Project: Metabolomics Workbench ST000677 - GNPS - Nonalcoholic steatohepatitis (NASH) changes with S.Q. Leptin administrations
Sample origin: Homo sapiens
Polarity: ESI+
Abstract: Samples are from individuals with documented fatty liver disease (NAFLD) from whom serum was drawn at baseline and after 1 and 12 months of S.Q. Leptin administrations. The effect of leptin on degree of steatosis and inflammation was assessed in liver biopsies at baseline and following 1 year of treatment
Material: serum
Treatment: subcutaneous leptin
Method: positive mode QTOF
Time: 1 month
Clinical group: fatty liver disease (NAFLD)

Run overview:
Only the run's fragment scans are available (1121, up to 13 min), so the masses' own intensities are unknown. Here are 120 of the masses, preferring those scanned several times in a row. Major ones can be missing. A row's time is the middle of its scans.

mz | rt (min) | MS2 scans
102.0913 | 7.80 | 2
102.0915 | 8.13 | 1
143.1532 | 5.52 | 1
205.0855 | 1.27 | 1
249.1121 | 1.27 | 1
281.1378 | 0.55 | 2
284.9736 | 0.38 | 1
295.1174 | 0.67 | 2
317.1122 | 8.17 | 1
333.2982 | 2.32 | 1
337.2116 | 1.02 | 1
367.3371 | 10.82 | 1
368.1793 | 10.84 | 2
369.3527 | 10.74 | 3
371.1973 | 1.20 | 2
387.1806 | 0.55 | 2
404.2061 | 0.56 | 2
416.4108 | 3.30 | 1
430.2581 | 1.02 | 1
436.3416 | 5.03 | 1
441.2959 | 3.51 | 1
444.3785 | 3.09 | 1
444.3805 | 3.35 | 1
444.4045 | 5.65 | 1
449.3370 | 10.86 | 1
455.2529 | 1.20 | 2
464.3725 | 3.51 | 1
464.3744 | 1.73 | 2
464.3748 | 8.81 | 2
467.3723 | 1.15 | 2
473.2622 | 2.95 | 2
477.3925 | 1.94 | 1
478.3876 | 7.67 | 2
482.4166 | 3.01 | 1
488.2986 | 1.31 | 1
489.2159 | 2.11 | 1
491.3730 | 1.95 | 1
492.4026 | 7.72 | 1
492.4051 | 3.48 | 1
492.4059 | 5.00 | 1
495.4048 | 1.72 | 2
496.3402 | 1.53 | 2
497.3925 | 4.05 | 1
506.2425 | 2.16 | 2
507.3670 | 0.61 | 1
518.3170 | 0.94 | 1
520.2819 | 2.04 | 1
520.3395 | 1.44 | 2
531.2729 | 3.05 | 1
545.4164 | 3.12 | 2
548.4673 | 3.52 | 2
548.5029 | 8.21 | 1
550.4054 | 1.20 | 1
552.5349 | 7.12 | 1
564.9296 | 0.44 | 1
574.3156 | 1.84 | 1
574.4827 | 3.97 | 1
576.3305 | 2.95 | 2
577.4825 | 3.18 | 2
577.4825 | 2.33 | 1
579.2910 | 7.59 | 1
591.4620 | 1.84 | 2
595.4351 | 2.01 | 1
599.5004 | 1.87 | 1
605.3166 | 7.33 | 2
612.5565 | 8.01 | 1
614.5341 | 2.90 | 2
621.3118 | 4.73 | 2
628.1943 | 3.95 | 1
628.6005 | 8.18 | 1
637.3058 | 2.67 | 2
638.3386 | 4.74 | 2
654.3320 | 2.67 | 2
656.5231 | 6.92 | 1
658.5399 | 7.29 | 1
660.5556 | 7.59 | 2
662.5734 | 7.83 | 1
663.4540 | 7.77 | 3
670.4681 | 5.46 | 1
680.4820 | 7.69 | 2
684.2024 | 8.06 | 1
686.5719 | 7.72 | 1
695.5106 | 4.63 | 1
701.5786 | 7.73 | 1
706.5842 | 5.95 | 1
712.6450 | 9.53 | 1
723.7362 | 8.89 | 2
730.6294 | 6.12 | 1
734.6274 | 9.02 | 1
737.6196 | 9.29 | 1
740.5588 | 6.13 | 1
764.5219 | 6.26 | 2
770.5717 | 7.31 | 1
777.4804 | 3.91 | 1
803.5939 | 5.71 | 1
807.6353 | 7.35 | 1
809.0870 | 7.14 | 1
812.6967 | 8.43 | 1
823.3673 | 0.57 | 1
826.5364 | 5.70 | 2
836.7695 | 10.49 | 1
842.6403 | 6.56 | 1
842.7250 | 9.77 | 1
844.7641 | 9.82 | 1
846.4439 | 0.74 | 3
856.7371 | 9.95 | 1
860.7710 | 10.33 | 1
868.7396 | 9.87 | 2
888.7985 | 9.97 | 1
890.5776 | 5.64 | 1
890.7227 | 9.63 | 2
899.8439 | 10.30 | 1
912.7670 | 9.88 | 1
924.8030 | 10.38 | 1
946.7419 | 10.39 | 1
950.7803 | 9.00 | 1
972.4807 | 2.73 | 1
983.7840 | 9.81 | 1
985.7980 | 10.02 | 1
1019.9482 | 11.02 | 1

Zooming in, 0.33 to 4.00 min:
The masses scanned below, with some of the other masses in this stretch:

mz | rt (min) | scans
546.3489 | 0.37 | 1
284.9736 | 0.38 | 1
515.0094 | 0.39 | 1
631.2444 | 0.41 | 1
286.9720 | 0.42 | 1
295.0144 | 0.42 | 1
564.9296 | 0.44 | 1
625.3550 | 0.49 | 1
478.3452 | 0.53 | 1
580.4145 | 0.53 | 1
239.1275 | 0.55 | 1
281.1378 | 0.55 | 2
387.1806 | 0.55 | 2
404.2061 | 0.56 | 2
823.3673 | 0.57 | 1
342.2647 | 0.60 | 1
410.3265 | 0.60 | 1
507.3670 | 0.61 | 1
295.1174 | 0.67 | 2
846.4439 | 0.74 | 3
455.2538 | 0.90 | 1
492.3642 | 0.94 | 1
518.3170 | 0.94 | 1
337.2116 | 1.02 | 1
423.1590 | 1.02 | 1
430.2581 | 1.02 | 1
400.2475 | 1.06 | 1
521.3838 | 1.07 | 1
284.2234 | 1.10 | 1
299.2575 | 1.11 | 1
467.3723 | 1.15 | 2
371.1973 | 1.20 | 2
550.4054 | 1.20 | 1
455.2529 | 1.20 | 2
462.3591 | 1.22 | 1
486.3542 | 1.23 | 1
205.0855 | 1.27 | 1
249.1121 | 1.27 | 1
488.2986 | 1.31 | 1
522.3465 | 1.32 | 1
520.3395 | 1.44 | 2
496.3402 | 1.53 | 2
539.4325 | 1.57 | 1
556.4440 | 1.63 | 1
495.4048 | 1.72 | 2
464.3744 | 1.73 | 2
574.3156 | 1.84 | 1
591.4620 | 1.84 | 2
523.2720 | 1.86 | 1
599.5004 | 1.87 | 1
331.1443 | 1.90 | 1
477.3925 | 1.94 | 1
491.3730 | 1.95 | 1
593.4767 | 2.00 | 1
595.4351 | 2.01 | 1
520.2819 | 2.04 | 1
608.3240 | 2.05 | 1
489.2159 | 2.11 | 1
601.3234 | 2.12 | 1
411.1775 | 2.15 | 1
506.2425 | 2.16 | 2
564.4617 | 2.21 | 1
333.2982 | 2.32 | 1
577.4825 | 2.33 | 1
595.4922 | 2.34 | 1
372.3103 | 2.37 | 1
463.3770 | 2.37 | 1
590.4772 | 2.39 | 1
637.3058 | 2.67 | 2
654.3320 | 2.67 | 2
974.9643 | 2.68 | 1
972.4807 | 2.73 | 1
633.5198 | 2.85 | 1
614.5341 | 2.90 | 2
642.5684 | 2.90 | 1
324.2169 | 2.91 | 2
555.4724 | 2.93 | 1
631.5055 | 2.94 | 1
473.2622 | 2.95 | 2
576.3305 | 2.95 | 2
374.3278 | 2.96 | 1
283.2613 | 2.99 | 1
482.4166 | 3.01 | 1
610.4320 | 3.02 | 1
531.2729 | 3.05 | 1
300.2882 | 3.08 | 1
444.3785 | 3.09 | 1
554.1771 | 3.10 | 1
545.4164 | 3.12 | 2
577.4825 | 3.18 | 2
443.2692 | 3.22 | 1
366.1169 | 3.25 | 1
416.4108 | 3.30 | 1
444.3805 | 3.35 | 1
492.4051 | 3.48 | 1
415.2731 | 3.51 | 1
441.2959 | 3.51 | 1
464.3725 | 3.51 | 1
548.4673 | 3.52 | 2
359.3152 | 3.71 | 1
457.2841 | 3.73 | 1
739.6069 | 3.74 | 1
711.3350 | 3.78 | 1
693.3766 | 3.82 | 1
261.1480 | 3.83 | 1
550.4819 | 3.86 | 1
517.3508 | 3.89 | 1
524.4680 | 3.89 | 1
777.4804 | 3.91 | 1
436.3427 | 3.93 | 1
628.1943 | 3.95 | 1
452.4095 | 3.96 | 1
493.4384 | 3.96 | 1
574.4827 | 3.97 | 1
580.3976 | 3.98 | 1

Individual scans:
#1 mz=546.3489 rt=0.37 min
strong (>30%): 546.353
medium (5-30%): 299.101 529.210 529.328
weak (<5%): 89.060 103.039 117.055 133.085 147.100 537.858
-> By mass alone: 117.055 C5H9O3+, 103.039 C4H7O3+, 89.060 C4H9O2+.

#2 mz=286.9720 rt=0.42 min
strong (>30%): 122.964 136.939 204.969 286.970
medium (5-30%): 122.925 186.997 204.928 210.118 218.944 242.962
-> Reads as inorganic or metal-containing ion. (p = 0.80)

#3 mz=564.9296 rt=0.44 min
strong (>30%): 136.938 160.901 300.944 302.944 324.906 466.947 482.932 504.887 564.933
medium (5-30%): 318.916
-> Reads as inorganic or metal-containing ion. (p = 0.80)

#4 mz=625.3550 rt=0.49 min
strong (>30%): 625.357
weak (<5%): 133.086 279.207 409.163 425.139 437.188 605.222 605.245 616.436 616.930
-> By mass alone: 133.086 C6H13O3+.

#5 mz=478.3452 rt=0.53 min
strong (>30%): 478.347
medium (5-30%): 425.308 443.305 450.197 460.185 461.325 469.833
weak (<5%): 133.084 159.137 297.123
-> Unassigned.

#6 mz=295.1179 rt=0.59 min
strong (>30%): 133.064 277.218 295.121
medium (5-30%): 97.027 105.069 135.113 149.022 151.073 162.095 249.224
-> Neutral losses: C6H10O5 to 133.064. By mass alone: 105.069 C8H9+.

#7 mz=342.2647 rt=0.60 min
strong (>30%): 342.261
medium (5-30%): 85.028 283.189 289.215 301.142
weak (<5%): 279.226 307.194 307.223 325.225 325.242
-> [M+H]+ of CAR 12:1, C19H35NO4 (rule-based lipid annotation).
Fragment ions:
342.261: C19H36NO4+ (precursor)
289.215: C19H29O2+
283.189: C16H27O4+
85.028: C4H5O2+

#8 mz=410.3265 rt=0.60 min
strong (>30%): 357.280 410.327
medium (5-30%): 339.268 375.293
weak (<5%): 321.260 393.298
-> Ion formula probably C24H44NO4+. This spectrum alone may not be enough to confirm it. (p = 0.59).
Fragment ions:
410.327: C24H44NO4+ (precursor)
357.280: C24H37O2+
339.268: C24H35O+

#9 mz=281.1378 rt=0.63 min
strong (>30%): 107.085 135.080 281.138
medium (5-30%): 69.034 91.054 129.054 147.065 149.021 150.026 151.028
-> Likely formula C15H20O5 ([M+H]+, ion C15H21O5+). (p = 0.75).
Fragment ions:
281.138: C15H21O5+ (precursor)
147.065: C6H11O4+
135.080: C9H11O+
129.054: C6H9O3+
107.085: C8H11+
91.054: C7H7+
69.034: C4H5O+

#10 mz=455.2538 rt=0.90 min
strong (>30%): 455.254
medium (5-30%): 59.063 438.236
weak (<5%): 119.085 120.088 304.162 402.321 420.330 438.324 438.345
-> Ion formula C26H35N2O5+; adduct and structure open. This ion alone may not settle the call.

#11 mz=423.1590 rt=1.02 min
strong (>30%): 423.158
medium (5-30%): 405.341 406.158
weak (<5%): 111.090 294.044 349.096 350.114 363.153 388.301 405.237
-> Unknown.

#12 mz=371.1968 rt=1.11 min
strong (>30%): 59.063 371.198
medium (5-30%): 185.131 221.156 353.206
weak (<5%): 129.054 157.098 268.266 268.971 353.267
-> Ion formula probably C21H27N2O4+. This ion alone may not settle the call.

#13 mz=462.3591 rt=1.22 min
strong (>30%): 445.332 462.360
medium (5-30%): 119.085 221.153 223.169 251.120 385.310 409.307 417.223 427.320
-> Ion formula C28H48NO4+; adduct and structure open. (p = 0.96).
Fragment ions:
462.360: C28H48NO4+ (precursor)
445.332: C28H45O4+
427.320: C28H43O3+
385.310: C26H41O2+
223.169: C14H23O2+
221.153: C14H21O2+
119.085: C9H11+

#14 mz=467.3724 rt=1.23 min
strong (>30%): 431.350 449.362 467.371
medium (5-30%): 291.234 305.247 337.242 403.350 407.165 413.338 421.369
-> Ion formula probably C28H51O5+. (p = 0.80).
Fragment ions:
467.371: C28H51O5+ (precursor)
449.362: C28H49O4+
431.350: C28H47O3+
421.369: C27H49O3+
305.247: C20H33O2+

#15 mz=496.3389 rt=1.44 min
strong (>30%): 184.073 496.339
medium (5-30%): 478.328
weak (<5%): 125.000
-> Ion formula C24H51NO7P+; adduct and structure open. (p = 0.99).
Fragment ions:
496.339: C24H51NO7P+ (precursor)
478.328: C24H49NO6P+
184.073: C5H15NO4P+
125.000: C2H6O4P+

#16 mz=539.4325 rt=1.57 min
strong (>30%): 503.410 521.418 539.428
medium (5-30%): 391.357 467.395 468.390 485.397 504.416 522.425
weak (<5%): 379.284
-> Likely formula C32H58O6 ([M+H]+, ion C32H59O6+). (p = 0.72).
Candidates for C32H58O6 [M+H]+, with the chance of each:
13,20-dioxodotriacontanedioic acid, O=C(O)CCCCCCCCCCCC(=O)CCCCCCC(=O)CCCCCCCCCCCC(=O)O: 0.11
something else: 0.89
Fragment ions:
539.428: C32H59O6+ (precursor)
522.425: C32H58O5+•
521.418: C32H57O5+
504.416: C32H56O4+•
503.410: C32H55O4+
485.397: C32H53O3+
391.357: C26H47O2+
379.284: C23H39O4+

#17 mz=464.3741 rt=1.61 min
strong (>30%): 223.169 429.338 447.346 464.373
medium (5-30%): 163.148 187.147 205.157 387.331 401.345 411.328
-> Ion formula probably C28H50NO4+. (p = 0.81).
Fragment ions:
464.373: C28H50NO4+ (precursor)
447.346: C28H47O4+
429.338: C28H45O3+
411.328: C28H43O2+
223.169: C14H23O2+
163.148: C12H19+

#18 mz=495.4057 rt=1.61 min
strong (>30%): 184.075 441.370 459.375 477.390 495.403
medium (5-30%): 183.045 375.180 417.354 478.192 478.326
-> No confident match or formula.

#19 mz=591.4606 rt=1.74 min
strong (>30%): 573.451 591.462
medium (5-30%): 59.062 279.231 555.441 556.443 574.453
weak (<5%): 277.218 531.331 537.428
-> Ion formula probably C36H63O6+. (p = 0.66).
Fragment ions:
591.462: C36H63O6+ (precursor)
573.451: C36H61O5+
555.441: C36H59O4+
537.428: C36H57O3+
279.231: C18H31O2+

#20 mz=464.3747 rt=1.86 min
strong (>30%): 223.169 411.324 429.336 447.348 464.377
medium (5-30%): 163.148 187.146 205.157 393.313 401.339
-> Ranked ion formulas (unconfirmed): C28H50NO4+ 0.92. Assuming C28H50NO4+: fragment formulas: 447.348 C28H47O4+, 429.336 C28H45O3+, 411.324 C28H43O2+, 401.339 C27H45O2+, 223.169 C14H23O2+, 163.148 C12H19+. Neutral losses: NH3 to 447.348, H2O + NH3 to 429.336.

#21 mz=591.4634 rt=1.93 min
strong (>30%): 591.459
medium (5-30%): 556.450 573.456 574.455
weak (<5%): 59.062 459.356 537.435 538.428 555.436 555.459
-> Ion formula probably C36H63O6+.

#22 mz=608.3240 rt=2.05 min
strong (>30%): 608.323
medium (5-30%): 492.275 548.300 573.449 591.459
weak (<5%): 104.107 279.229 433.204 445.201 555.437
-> Neutral losses: C2H4O2 to 548.300. By mass alone: 104.107 C5H14NO+.

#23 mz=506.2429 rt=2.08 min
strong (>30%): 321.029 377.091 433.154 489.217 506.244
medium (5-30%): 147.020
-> Likely formula C23H38O7P2 ([M+NH4]+, ion C23H42NO7P2+). (p = 0.81).
Candidates for C23H38O7P2 [M+NH4]+, with the chance of each:
CC(C)(C)c1cc(C(C)(C)C)c(OP2OCC3(CO2)COP(=O)(O)OC3)c(C(C)(C)C)c1 (in silico): 0.18
something else: 0.82
Fragment ions:
506.244: C23H42NO7P2+ (precursor)
489.217: C23H39O7P2+
433.154: C19H31O7P2+
377.091: C15H23O7P2+
321.029: C11H15O7P2+
147.020: C5H8O3P+

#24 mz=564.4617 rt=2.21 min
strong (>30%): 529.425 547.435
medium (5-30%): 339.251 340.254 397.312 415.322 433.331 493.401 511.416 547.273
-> Neutral losses: NH3 to 547.435, H2O + NH3 to 529.425.

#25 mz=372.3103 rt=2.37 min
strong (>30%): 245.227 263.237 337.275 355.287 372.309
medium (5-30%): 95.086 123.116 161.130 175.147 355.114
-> [M+NH4]+ of MG 18:2, C21H38O4. (p = 0.95).
Fragment ions:
372.309: C21H42NO4+ (precursor)
337.275: C21H37O3+
263.237: C18H31O+
245.227: C18H29+
175.147: C13H19+
123.116: C9H15+
95.086: C7H11+

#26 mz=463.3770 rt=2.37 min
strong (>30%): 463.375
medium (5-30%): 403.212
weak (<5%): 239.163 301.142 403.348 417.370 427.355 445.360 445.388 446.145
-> Neutral losses: 2 H2O to 427.355, CH2O2 to 417.370.

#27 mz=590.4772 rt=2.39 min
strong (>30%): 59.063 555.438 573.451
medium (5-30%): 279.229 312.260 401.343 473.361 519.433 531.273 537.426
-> Ion formula probably C36H64NO5+. (p = 0.77).
Fragment ions:
573.451: C36H61O5+
555.438: C36H59O4+
473.361: C30H49O4+
401.343: C27H45O2+

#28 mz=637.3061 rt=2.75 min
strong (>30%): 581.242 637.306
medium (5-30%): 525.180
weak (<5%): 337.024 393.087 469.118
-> Ion formula probably C33H51O8P2+. This ion alone may not settle the call. (p = 0.76).
Fragment ions:
637.306: C33H51O8P2+ (precursor)
581.242: C29H43O8P2+
525.180: C25H35O8P2+
469.118: C21H27O8P2+
393.087: C15H23O8P2+
337.024: C11H15O8P2+

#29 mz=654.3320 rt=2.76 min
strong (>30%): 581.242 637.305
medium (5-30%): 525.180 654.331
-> [M+NH4]+ of C33H50O8P2; best candidate, uncertain: CC(C)(C)c1ccc(OP2(=O)OCC3(CO2)COP(=O)(Oc2ccc(C(C)(C)C)cc2C(C)(C)C)OC3)c(C(C)(C)C)c1. (p = 0.63).
Candidates for C33H50O8P2 [M+NH4]+, with the chance of each:
CC(C)(C)c1ccc(OP2(=O)OCC3(CO2)COP(=O)(Oc2ccc(C(C)(C)C)cc2C(C)(C)C)OC3)c(C(C)(C)C)c1: 0.63
something else: 0.37
Fragment ions:
654.331: C33H54NO8P2+ (precursor)
637.305: C33H51O8P2+
581.242: C29H43O8P2+
525.180: C25H35O8P2+

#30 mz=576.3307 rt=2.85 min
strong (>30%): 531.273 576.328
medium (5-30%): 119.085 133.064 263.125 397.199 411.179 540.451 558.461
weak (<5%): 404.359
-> Neutral losses: C2H7N to 531.273. By mass alone: 119.085 C9H11+.

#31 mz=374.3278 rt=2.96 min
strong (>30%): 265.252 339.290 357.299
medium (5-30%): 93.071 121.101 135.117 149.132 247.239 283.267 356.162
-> Probably MG 18:1, C21H40O4, as [M+NH4]+. (p = 0.90).
Fragment ions:
357.299: C21H41O4+
339.290: C21H39O3+
265.252: C18H33O+
149.132: C11H17+
135.117: C10H15+
121.101: C9H13+

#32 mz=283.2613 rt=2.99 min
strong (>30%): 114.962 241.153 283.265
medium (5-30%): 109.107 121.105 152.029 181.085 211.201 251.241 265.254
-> No confident match or formula.

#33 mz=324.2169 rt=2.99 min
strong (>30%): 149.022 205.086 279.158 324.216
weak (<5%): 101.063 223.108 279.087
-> Ion formula C18H30NO4+; adduct and structure open. This scan alone may not settle the call. (p = 0.96).
Fragment ions:
324.216: C18H30NO4+ (precursor)
279.158: C16H23O4+
149.022: C8H5O3+

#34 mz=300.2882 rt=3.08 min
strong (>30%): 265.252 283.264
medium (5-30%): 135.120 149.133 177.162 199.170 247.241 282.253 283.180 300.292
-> No annotation.

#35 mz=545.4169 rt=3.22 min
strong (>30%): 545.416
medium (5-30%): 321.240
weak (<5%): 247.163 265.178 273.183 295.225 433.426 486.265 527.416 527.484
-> Ion formula probably C32H58NaO5+. This ion alone may not settle the call. (p = 0.60).
Fragment ions:
545.416: C32H58NaO5+ (precursor)
295.225: C16H32NaO3+
273.183: C16H26NaO2+
265.178: C14H26NaO3+

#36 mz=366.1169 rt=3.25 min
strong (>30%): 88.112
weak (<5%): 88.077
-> Ranked ion formulas (unconfirmed): C15H21NNaO8+ 0.10. By mass alone: 88.112 C5H14N+.

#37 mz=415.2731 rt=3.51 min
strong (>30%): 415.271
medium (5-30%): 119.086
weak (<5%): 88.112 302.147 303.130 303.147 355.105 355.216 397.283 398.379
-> By mass alone: 119.086 C9H11+, 88.112 C5H14N+.

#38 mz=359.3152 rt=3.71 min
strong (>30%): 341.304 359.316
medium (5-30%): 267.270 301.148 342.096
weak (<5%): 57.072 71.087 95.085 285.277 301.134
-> A weak lead: MG 18:0, C21H42O4, [M+H]+. This scan alone may not settle the call. (p = 0.67).
Fragment ions:
359.316: C21H43O4+ (precursor)
341.304: C21H41O3+

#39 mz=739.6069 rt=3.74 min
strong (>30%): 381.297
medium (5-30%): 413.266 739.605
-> Appears at about the same time as scan 38, and the two masses fit one molecule, C21H42O4, as [M+H]+ there and [2M+Na]+ here. So this ion is probably C42H84NaO8+.
Fragment ions:
739.605: C42H84NaO8+ (precursor)
381.297: C21H42NaO4+

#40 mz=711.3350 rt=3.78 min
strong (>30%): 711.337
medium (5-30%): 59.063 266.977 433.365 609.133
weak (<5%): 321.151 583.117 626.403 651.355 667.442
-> Ion formula probably C37H52NaO12+.

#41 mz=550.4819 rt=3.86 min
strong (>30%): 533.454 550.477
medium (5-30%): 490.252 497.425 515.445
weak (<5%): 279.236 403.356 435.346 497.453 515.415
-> Ranked ion formulas (unconfirmed): C34H64NO4+ 0.88. The first would be C34H60O4 as [M+NH4]+. Assuming C34H64NO4+: peaks explained: 533.454 C34H61O4+, 515.445 C34H59O3+, 497.453 C31H61O4+. Neutral losses: NH3 to 533.454, H2O + NH3 to 515.445.

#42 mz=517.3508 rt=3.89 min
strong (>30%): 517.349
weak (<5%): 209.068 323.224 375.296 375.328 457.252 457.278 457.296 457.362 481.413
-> Ion formula C29H50NaO6+; adduct and structure open. This ion alone may not settle the call.

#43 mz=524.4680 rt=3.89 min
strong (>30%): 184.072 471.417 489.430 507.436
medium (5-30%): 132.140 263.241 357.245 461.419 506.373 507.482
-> Neutral losses: H2O + NH3 to 489.430.

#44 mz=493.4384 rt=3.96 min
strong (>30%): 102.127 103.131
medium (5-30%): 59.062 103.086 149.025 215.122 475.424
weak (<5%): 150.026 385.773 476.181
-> By mass alone: 103.086 C4H11N2O+, 102.127 C6H16N+.

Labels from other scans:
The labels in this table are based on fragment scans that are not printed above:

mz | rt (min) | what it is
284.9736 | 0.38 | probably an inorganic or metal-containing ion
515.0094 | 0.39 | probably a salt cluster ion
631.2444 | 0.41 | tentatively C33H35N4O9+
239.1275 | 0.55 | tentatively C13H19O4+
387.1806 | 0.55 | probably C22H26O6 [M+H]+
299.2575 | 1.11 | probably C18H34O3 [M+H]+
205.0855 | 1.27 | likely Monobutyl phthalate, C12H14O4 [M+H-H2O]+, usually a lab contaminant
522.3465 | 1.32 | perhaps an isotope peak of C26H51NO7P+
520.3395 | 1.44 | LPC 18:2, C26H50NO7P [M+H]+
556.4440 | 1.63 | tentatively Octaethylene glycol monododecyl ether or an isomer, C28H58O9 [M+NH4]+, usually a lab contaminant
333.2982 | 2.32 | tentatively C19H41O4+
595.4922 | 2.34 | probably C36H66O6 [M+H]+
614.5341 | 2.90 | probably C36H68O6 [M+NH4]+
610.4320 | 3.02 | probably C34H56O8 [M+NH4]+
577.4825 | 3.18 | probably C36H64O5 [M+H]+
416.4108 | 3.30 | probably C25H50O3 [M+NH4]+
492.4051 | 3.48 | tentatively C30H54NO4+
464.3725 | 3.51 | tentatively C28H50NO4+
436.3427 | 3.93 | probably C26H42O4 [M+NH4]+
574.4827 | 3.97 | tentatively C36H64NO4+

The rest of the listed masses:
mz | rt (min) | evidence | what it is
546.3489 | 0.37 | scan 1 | unlabelled
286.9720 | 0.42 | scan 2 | probably an inorganic or metal-containing ion
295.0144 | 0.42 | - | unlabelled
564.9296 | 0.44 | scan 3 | probably an inorganic or metal-containing ion
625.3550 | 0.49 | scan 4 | unlabelled
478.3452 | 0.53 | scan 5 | unlabelled
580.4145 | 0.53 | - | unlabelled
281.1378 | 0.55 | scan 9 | probably C15H20O5 [M+H]+
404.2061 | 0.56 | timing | probably [M+NH4]+ of the molecule that gives 387.1806 (C22H26O6)
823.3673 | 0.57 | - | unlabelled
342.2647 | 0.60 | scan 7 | CAR 12:1, C19H35NO4 [M+H]+
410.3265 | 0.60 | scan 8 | tentatively C24H44NO4+
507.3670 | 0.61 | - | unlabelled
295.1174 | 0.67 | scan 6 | unlabelled
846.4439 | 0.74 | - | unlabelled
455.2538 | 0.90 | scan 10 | probably C26H35N2O5+
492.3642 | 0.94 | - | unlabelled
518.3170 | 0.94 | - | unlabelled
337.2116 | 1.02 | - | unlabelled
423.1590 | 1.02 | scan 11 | unlabelled
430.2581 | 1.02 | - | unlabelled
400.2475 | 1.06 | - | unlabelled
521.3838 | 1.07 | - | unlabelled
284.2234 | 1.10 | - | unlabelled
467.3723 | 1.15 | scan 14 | tentatively C28H51O5+
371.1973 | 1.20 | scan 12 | tentatively C21H27N2O4+
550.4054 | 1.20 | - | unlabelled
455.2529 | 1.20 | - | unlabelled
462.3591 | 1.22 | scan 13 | C28H48NO4+
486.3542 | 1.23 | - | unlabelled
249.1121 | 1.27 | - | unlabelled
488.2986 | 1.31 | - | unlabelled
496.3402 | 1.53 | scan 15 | C24H51NO7P+
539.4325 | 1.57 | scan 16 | probably C32H58O6 [M+H]+
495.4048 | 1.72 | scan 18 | unlabelled
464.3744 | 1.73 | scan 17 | tentatively C28H50NO4+
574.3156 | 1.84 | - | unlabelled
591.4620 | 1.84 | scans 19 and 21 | tentatively C36H63O6+
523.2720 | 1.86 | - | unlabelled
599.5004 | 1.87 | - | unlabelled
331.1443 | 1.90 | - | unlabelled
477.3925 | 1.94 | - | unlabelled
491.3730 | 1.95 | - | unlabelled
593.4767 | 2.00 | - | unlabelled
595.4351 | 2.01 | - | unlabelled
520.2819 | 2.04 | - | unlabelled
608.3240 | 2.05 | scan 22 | unlabelled
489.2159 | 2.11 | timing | probably [M+H]+ of the molecule that gives 506.2425 (C23H38O7P2)
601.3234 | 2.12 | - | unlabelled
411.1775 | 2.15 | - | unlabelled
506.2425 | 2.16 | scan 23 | probably C23H38O7P2 [M+NH4]+
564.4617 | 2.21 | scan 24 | unlabelled
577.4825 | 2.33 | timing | probably [M+H-H2O]+ of the molecule that gives 595.4922 (C36H66O6)
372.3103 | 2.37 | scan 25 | MG 18:2, C21H38O4 [M+NH4]+
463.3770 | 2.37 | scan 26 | unlabelled
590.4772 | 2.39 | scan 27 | tentatively C36H64NO5+
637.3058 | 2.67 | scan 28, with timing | probably [M+H]+ of the molecule that gives 654.3320 (C33H50O8P2), usually a lab contaminant
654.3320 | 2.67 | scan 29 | tentatively CC(C)(C)c1ccc(OP2(=O)OCC3(CO2)COP(=O)(Oc2ccc(C(C)(C)C)cc2C(C)(C)C)OC3)c(C(C)(C)C)c1, C33H50O8P2 [M+NH4]+, usually a lab contaminant
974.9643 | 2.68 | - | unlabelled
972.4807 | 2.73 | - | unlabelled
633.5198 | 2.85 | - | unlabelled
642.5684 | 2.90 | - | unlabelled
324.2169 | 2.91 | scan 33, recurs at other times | probably C18H30NO4+ (perhaps background, or a peak's tail)
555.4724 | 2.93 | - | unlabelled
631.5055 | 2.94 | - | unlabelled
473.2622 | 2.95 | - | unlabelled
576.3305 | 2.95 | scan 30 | unlabelled
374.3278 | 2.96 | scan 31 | likely MG 18:1, C21H40O4 [M+NH4]+
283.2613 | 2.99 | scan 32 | unlabelled
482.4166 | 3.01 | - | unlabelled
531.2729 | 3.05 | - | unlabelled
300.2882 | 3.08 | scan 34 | unlabelled
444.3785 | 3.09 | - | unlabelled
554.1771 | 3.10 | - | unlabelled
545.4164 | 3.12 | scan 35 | tentatively C32H58NaO5+
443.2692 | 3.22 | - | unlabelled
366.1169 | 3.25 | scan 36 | unlabelled
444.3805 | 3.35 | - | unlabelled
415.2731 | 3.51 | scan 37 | unlabelled
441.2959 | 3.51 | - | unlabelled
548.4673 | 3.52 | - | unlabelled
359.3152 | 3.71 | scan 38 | tentatively MG 18:0, C21H42O4 [M+H]+
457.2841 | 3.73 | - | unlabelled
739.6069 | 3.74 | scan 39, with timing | probably [2M+Na]+ of the molecule that gives 359.3152 (tentatively MG 18:0)
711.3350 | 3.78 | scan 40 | tentatively C37H52NaO12+
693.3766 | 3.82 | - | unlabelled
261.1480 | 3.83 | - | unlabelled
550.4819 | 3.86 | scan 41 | unlabelled
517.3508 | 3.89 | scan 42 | probably C29H50NaO6+
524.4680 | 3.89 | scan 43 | unlabelled
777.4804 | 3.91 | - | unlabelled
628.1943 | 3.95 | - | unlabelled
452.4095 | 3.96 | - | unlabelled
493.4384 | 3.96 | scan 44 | unlabelled
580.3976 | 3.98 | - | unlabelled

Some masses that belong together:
- At 0.55 min, 2 masses probably come from one molecule, C22H26O6: 387.1806 [M+H]+ and 404.2061 [M+NH4]+.
- At 2.16 min, 2 masses probably come from one molecule, C23H38O7P2: 506.2425 [M+NH4]+ and 489.2159 [M+H]+.
- At 2.34 min, 2 masses probably come from one molecule, C36H66O6: 595.4922 [M+H]+ and 577.4825 [M+H-H2O]+.
- At 2.67 min, 2 masses probably come from one molecule, tentatively CC(C)(C)c1ccc(OP2(=O)OCC3(CO2)COP(=O)(Oc2ccc(C(C)(C)C)cc2C(C)(C)C)OC3)c(C(C)(C)C)c1 (C33H50O8P2), usually a lab contaminant: 654.3320 [M+NH4]+ and 637.3058 [M+H]+.
- At 3.71 min, 2 masses probably come from one molecule, tentatively MG 18:0 (C21H42O4): 359.3152 [M+H]+ and 739.6069 [2M+Na]+.